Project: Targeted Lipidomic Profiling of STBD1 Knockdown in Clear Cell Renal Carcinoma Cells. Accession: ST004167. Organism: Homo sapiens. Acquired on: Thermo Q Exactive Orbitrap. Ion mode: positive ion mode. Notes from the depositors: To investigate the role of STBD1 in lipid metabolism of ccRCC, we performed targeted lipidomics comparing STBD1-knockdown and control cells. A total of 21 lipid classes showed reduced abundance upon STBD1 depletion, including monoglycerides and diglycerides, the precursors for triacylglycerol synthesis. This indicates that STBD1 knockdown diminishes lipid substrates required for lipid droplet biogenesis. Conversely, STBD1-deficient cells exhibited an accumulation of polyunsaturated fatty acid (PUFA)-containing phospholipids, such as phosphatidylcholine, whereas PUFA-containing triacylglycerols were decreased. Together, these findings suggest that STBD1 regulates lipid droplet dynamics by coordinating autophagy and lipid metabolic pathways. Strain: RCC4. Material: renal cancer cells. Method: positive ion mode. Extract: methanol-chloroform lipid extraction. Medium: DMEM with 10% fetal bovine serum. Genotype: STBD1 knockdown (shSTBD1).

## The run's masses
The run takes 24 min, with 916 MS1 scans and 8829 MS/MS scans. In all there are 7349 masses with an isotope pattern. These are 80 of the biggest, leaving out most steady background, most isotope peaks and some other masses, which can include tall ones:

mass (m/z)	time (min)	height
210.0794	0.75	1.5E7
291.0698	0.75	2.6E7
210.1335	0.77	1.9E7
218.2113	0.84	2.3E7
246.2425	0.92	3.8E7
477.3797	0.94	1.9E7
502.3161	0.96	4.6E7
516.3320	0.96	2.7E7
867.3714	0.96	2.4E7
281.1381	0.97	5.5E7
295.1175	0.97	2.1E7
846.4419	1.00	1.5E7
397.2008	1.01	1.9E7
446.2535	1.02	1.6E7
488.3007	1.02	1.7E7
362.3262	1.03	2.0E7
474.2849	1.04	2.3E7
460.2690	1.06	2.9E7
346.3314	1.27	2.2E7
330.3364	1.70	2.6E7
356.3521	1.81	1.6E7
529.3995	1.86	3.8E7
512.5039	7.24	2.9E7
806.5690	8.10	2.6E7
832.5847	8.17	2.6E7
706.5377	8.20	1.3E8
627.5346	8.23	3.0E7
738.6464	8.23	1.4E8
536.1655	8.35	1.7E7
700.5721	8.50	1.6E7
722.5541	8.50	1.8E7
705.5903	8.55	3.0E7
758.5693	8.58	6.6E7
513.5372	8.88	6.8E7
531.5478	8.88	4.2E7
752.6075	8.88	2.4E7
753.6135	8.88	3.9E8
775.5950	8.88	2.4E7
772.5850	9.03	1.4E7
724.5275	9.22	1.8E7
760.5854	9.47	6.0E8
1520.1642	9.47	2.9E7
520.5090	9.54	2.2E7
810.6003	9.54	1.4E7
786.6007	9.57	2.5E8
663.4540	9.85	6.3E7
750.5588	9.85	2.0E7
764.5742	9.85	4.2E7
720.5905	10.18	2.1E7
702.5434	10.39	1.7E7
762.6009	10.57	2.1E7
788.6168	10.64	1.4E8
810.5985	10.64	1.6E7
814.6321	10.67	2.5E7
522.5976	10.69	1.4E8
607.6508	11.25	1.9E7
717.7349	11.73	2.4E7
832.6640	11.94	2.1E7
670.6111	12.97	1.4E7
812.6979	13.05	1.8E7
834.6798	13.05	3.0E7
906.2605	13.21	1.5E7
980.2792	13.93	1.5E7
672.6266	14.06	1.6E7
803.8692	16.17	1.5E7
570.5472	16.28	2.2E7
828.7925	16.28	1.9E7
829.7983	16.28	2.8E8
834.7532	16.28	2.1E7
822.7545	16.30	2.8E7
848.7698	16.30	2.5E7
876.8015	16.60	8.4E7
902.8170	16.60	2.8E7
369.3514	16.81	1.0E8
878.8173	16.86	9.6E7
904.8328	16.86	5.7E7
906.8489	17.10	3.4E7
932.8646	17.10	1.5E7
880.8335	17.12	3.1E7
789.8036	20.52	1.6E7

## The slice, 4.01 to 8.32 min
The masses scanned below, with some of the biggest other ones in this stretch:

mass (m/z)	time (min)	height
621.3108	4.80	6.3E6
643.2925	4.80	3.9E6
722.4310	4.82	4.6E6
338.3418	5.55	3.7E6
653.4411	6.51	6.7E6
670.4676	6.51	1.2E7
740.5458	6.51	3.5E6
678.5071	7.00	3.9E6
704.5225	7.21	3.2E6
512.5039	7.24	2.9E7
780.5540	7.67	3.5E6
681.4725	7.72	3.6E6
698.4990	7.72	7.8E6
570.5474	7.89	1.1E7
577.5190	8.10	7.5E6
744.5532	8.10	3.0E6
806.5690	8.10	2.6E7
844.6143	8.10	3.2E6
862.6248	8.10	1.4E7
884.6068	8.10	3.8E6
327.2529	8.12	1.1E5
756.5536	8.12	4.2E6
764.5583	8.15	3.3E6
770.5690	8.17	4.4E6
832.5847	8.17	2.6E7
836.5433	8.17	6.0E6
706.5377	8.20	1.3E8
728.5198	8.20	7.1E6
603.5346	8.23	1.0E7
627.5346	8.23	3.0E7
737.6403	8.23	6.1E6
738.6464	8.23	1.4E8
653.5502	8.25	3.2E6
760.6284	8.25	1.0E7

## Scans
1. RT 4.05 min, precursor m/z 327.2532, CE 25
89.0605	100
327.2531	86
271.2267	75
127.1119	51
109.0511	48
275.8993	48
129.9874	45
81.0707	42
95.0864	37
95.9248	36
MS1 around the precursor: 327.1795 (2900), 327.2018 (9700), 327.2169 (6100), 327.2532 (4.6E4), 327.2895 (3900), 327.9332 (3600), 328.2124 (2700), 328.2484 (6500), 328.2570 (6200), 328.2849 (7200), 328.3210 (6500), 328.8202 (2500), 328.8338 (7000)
Ion formula C19H35O4+; adduct and structure open. Estimated probability 0.94.
Peak assignments:
81.0707 = C6H9+
95.0864 = C7H11+
109.0511 = C3H9O4+
127.1119 = C8H15O+
327.2531 = precursor
Structure candidates, most likely first:
bempedoic acid, CC(C)(CCCCCC(O)CCCCCC(C)(C)C(=O)O)C(=O)O as [M+H-H2O]+ 0.18
1,2-dihydroxyheptadec-16-yn-4-yl acetate, C#CCCCCCCCCCCCC(CC(O)CO)OC(C)=O as [M+H]+ 0.04
Avocadyne Acetate, C#CCCCCCCCCCCCC(O)CC(O)COC(C)=O as [M+H]+ 0.04
Avocadyne 2-acetate, C#CCCCCCCCCCCCC(O)CC(CO)OC(C)=O as [M+H]+ 0.03
something else 0.71

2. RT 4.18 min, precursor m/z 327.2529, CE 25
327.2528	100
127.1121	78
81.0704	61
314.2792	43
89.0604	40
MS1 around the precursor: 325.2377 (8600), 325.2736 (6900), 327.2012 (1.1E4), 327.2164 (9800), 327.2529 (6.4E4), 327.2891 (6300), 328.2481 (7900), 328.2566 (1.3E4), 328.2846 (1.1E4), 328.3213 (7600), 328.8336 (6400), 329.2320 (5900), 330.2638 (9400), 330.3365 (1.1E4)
Ion formula C19H35O4+; adduct and structure open. Estimated probability 0.95.
Peak assignments:
81.0704 = C6H9+
127.1121 = C8H15O+
327.2528 = precursor

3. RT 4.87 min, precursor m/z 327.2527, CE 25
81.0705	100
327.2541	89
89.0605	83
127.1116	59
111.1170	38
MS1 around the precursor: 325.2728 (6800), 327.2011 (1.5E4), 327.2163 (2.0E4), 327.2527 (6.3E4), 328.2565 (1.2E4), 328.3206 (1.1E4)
Ion formula C19H35O4+; adduct and structure open. Estimated probability 0.96.
Peak assignments:
81.0705 = C6H9+
111.1170 = C8H15+
127.1116 = C8H15O+
327.2541 = precursor

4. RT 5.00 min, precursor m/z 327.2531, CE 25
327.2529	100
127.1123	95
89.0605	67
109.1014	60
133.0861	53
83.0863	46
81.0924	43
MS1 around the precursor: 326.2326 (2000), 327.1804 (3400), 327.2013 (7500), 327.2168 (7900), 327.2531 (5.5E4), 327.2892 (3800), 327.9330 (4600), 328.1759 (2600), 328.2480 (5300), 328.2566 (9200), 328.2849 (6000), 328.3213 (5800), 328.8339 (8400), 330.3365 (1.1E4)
Best ion formula, uncertain: C19H35O4+. Estimated probability 0.63.
Peak assignments:
83.0863 = C6H11+
109.1014 = C8H13+
127.1123 = C8H15O+
327.2529 = precursor

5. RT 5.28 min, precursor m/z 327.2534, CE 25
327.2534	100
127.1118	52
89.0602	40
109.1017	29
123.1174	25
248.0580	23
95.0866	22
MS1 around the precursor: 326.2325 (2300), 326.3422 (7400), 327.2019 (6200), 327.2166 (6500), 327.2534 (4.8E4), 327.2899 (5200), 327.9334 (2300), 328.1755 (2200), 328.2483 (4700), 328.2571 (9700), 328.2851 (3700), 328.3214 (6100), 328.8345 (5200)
Ion formula C19H35O4+; adduct and structure open. Estimated probability 0.97.
Peak assignments:
95.0866 = C7H11+
109.1017 = C8H13+
123.1174 = C9H15+
127.1118 = C8H15O+
327.2534 = precursor

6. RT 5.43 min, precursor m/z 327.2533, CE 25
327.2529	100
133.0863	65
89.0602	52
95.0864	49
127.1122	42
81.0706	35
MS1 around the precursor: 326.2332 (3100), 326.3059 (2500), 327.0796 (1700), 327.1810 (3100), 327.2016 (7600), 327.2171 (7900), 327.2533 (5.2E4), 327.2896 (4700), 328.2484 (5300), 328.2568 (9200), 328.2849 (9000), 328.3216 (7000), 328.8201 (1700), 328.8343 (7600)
Ion formula C19H35O4+; adduct and structure open. Estimated probability 0.96.
Peak assignments:
81.0706 = C6H9+
95.0864 = C7H11+
127.1122 = C8H15O+
327.2529 = precursor
Structure candidates for C19H34O4 [M+H]+, most likely first:
Avocadyne Acetate, C#CCCCCCCCCCCCC(O)CC(O)COC(C)=O 0.13
something else 0.87

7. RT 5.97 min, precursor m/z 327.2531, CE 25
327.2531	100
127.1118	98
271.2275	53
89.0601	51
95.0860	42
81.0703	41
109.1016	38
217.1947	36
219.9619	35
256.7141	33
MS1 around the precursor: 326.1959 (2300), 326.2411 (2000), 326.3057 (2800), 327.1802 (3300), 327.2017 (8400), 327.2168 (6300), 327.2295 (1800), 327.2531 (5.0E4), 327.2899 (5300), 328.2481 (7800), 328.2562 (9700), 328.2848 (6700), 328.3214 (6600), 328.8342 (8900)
Ion formula C19H35O4+; adduct and structure open. Estimated probability 1.00.
Peak assignments:
81.0703 = C6H9+
95.0860 = C7H11+
109.1016 = C8H13+
127.1118 = C8H15O+
271.2275 = C16H31O3+ (C3H4O lost)
327.2531 = precursor

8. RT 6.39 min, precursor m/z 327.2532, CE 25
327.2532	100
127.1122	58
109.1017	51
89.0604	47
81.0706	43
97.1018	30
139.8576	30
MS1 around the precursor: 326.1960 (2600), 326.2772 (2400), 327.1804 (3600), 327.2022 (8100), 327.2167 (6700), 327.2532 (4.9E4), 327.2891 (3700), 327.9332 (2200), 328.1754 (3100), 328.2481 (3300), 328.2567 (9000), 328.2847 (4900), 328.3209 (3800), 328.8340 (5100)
Ion formula C19H35O4+; adduct and structure open. Estimated probability 1.00.
Peak assignments:
81.0706 = C6H9+
97.1018 = C7H13+
109.1017 = C8H13+
127.1122 = C8H15O+
327.2532 = precursor

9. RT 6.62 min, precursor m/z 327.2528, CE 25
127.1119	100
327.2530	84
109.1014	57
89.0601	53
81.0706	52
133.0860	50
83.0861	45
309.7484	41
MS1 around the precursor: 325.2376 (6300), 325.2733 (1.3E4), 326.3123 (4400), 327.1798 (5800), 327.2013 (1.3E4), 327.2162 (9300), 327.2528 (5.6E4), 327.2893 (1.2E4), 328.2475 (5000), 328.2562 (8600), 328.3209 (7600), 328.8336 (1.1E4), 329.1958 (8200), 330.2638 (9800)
Ion formula C19H35O4+; adduct and structure open. Estimated probability 1.00.
Peak assignments:
81.0706 = C6H9+
83.0861 = C6H11+
109.1014 = C8H13+
127.1119 = C8H15O+
327.2530 = precursor

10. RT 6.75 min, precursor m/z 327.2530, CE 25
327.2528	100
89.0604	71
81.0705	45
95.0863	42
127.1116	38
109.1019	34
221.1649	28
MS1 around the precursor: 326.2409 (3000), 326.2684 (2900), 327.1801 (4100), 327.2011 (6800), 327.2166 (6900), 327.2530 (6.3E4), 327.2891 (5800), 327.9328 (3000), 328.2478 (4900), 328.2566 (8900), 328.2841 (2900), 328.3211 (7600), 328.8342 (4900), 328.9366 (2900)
Ion formula C19H35O4+; adduct and structure open. Estimated probability 1.00.
Peak assignments:
81.0705 = C6H9+
95.0863 = C7H11+
109.1019 = C8H13+
127.1116 = C8H15O+
327.2528 = precursor

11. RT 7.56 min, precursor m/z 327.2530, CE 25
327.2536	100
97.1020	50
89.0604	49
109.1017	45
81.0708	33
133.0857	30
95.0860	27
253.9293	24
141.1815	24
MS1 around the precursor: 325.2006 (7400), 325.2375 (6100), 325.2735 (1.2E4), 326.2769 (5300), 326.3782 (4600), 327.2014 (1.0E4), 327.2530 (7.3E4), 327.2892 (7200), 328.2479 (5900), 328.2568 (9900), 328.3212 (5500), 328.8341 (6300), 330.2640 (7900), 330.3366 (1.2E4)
Ion formula C19H35O4+; adduct and structure open. Estimated probability 1.00.
Peak assignments:
81.0708 = C6H9+
95.0860 = C7H11+
97.1020 = C7H13+
109.1017 = C8H13+
327.2536 = precursor

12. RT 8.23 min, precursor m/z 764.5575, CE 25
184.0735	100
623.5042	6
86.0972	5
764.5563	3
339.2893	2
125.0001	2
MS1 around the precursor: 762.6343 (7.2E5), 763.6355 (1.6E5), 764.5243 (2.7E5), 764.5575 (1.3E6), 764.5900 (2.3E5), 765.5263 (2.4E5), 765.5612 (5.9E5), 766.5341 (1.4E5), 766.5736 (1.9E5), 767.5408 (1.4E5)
[M+H]+ of PC O-36:6, C44H78NO7P (rule-based lipid annotation).
Peak assignments:
86.0972 = C5H12N+
184.0735 = C5H15NO4P+
623.5042 = C34H72O7P+ (C10H7N lost)
764.5563 = precursor

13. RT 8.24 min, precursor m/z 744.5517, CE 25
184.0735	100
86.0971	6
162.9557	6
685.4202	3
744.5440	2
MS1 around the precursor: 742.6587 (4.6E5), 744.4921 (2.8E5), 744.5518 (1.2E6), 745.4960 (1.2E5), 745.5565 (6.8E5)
Ion formula C41H79NO8P+; adduct and structure open. Estimated probability 1.00. Class: Glycerophospholipids.
Peak assignments:
86.0971 = C5H12N+
184.0735 = C5H15NO4P+

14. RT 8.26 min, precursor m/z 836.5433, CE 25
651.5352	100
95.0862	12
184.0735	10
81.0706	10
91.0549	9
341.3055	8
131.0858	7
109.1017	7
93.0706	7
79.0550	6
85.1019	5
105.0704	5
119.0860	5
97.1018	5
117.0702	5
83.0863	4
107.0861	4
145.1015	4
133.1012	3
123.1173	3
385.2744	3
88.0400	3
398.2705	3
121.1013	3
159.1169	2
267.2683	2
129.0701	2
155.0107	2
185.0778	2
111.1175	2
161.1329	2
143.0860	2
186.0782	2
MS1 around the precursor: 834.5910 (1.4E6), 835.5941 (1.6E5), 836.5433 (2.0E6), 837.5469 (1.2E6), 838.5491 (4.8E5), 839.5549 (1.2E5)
phosphatidylserine; PS 40:6; C46H78NO10P; [M+H]+.
Peak assignments:
79.0550 = C6H7+
81.0706 = C6H9+
83.0863 = C6H11+
85.1019 = C6H13+
91.0549 = C7H7+
93.0706 = C7H9+
95.0862 = C7H11+
97.1018 = C7H13+
105.0704 = C8H9+
107.0861 = C8H11+
109.1017 = C8H13+
117.0702 = C9H9+
119.0860 = C9H11+
131.0858 = C10H11+

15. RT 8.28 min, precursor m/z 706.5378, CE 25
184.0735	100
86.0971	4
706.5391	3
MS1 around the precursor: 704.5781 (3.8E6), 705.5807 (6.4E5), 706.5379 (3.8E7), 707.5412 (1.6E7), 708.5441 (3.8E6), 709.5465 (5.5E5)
Lipid PC 30:0 (C38H76NO8P, [M+H]+); chains and positions are not fixed. Estimated probability 0.93.
Peak assignments:
184.0735 = C5H15NO4P+
706.5391 = precursor

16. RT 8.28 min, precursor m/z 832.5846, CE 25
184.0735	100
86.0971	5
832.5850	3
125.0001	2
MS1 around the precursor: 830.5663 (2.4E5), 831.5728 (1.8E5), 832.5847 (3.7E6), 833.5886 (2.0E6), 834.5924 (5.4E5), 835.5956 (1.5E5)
Ion C48H83NO8P+, likely [M+H]+ of C48H82NO8P; structure open. Estimated probability 0.99. Class: Glycerophospholipids.
Peak assignments:
86.0971 = C5H12N+
184.0735 = C5H15NO4P+
832.5850 = precursor

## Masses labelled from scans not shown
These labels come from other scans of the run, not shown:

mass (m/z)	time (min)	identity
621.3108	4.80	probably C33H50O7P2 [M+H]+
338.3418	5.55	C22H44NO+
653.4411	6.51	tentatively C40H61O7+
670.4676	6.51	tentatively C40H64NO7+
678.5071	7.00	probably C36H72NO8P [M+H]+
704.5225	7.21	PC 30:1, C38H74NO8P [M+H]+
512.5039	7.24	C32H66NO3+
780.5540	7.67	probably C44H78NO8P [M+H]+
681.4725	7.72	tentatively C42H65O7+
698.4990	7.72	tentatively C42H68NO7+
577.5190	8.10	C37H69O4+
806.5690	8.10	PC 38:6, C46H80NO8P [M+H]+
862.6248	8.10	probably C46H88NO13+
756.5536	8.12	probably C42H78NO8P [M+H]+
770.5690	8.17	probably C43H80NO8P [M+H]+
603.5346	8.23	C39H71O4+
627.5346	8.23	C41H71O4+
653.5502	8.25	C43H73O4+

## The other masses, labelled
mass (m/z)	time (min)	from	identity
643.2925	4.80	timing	probably [M+Na]+ of the molecule that gives 621.3108 (C33H50O7P2)
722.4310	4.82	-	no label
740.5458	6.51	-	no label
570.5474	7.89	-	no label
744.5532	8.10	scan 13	C41H79NO8P+
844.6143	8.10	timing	probably [M+H-H2O]+ of the molecule that gives 862.6248 (C46H87NO13)
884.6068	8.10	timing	probably [M+Na]+ of the molecule that gives 862.6248 (C46H87NO13)
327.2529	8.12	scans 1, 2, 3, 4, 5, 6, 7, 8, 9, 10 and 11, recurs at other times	C19H35O4+ (perhaps background, or a peak's tail)
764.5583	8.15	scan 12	PC O-36:6, C44H78NO7P [M+H]+
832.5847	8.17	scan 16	probably C48H82NO8P [M+H]+
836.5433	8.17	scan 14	PS 40:6, C46H78NO10P [M+H]+
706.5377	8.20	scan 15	PC 30:0, C38H76NO8P [M+H]+
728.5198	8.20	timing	probably [M+Na]+ of the molecule that gives 706.5377 (PC 30:0)
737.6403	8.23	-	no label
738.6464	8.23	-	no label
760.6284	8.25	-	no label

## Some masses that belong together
- At 4.80 min, 2 masses probably come from one molecule, C33H50O7P2: 621.3108 [M+H]+ and 643.2925 [M+Na]+.
- At 8.10 min, 3 masses probably come from one molecule, C46H87NO13: 862.6248 [M+H]+, 884.6068 [M+Na]+ and 844.6143 [M+H-H2O]+.
- At 8.20 min, 2 masses probably come from one molecule, PC 30:0 (C38H76NO8P): 706.5377 [M+H]+ and 728.5198 [M+Na]+.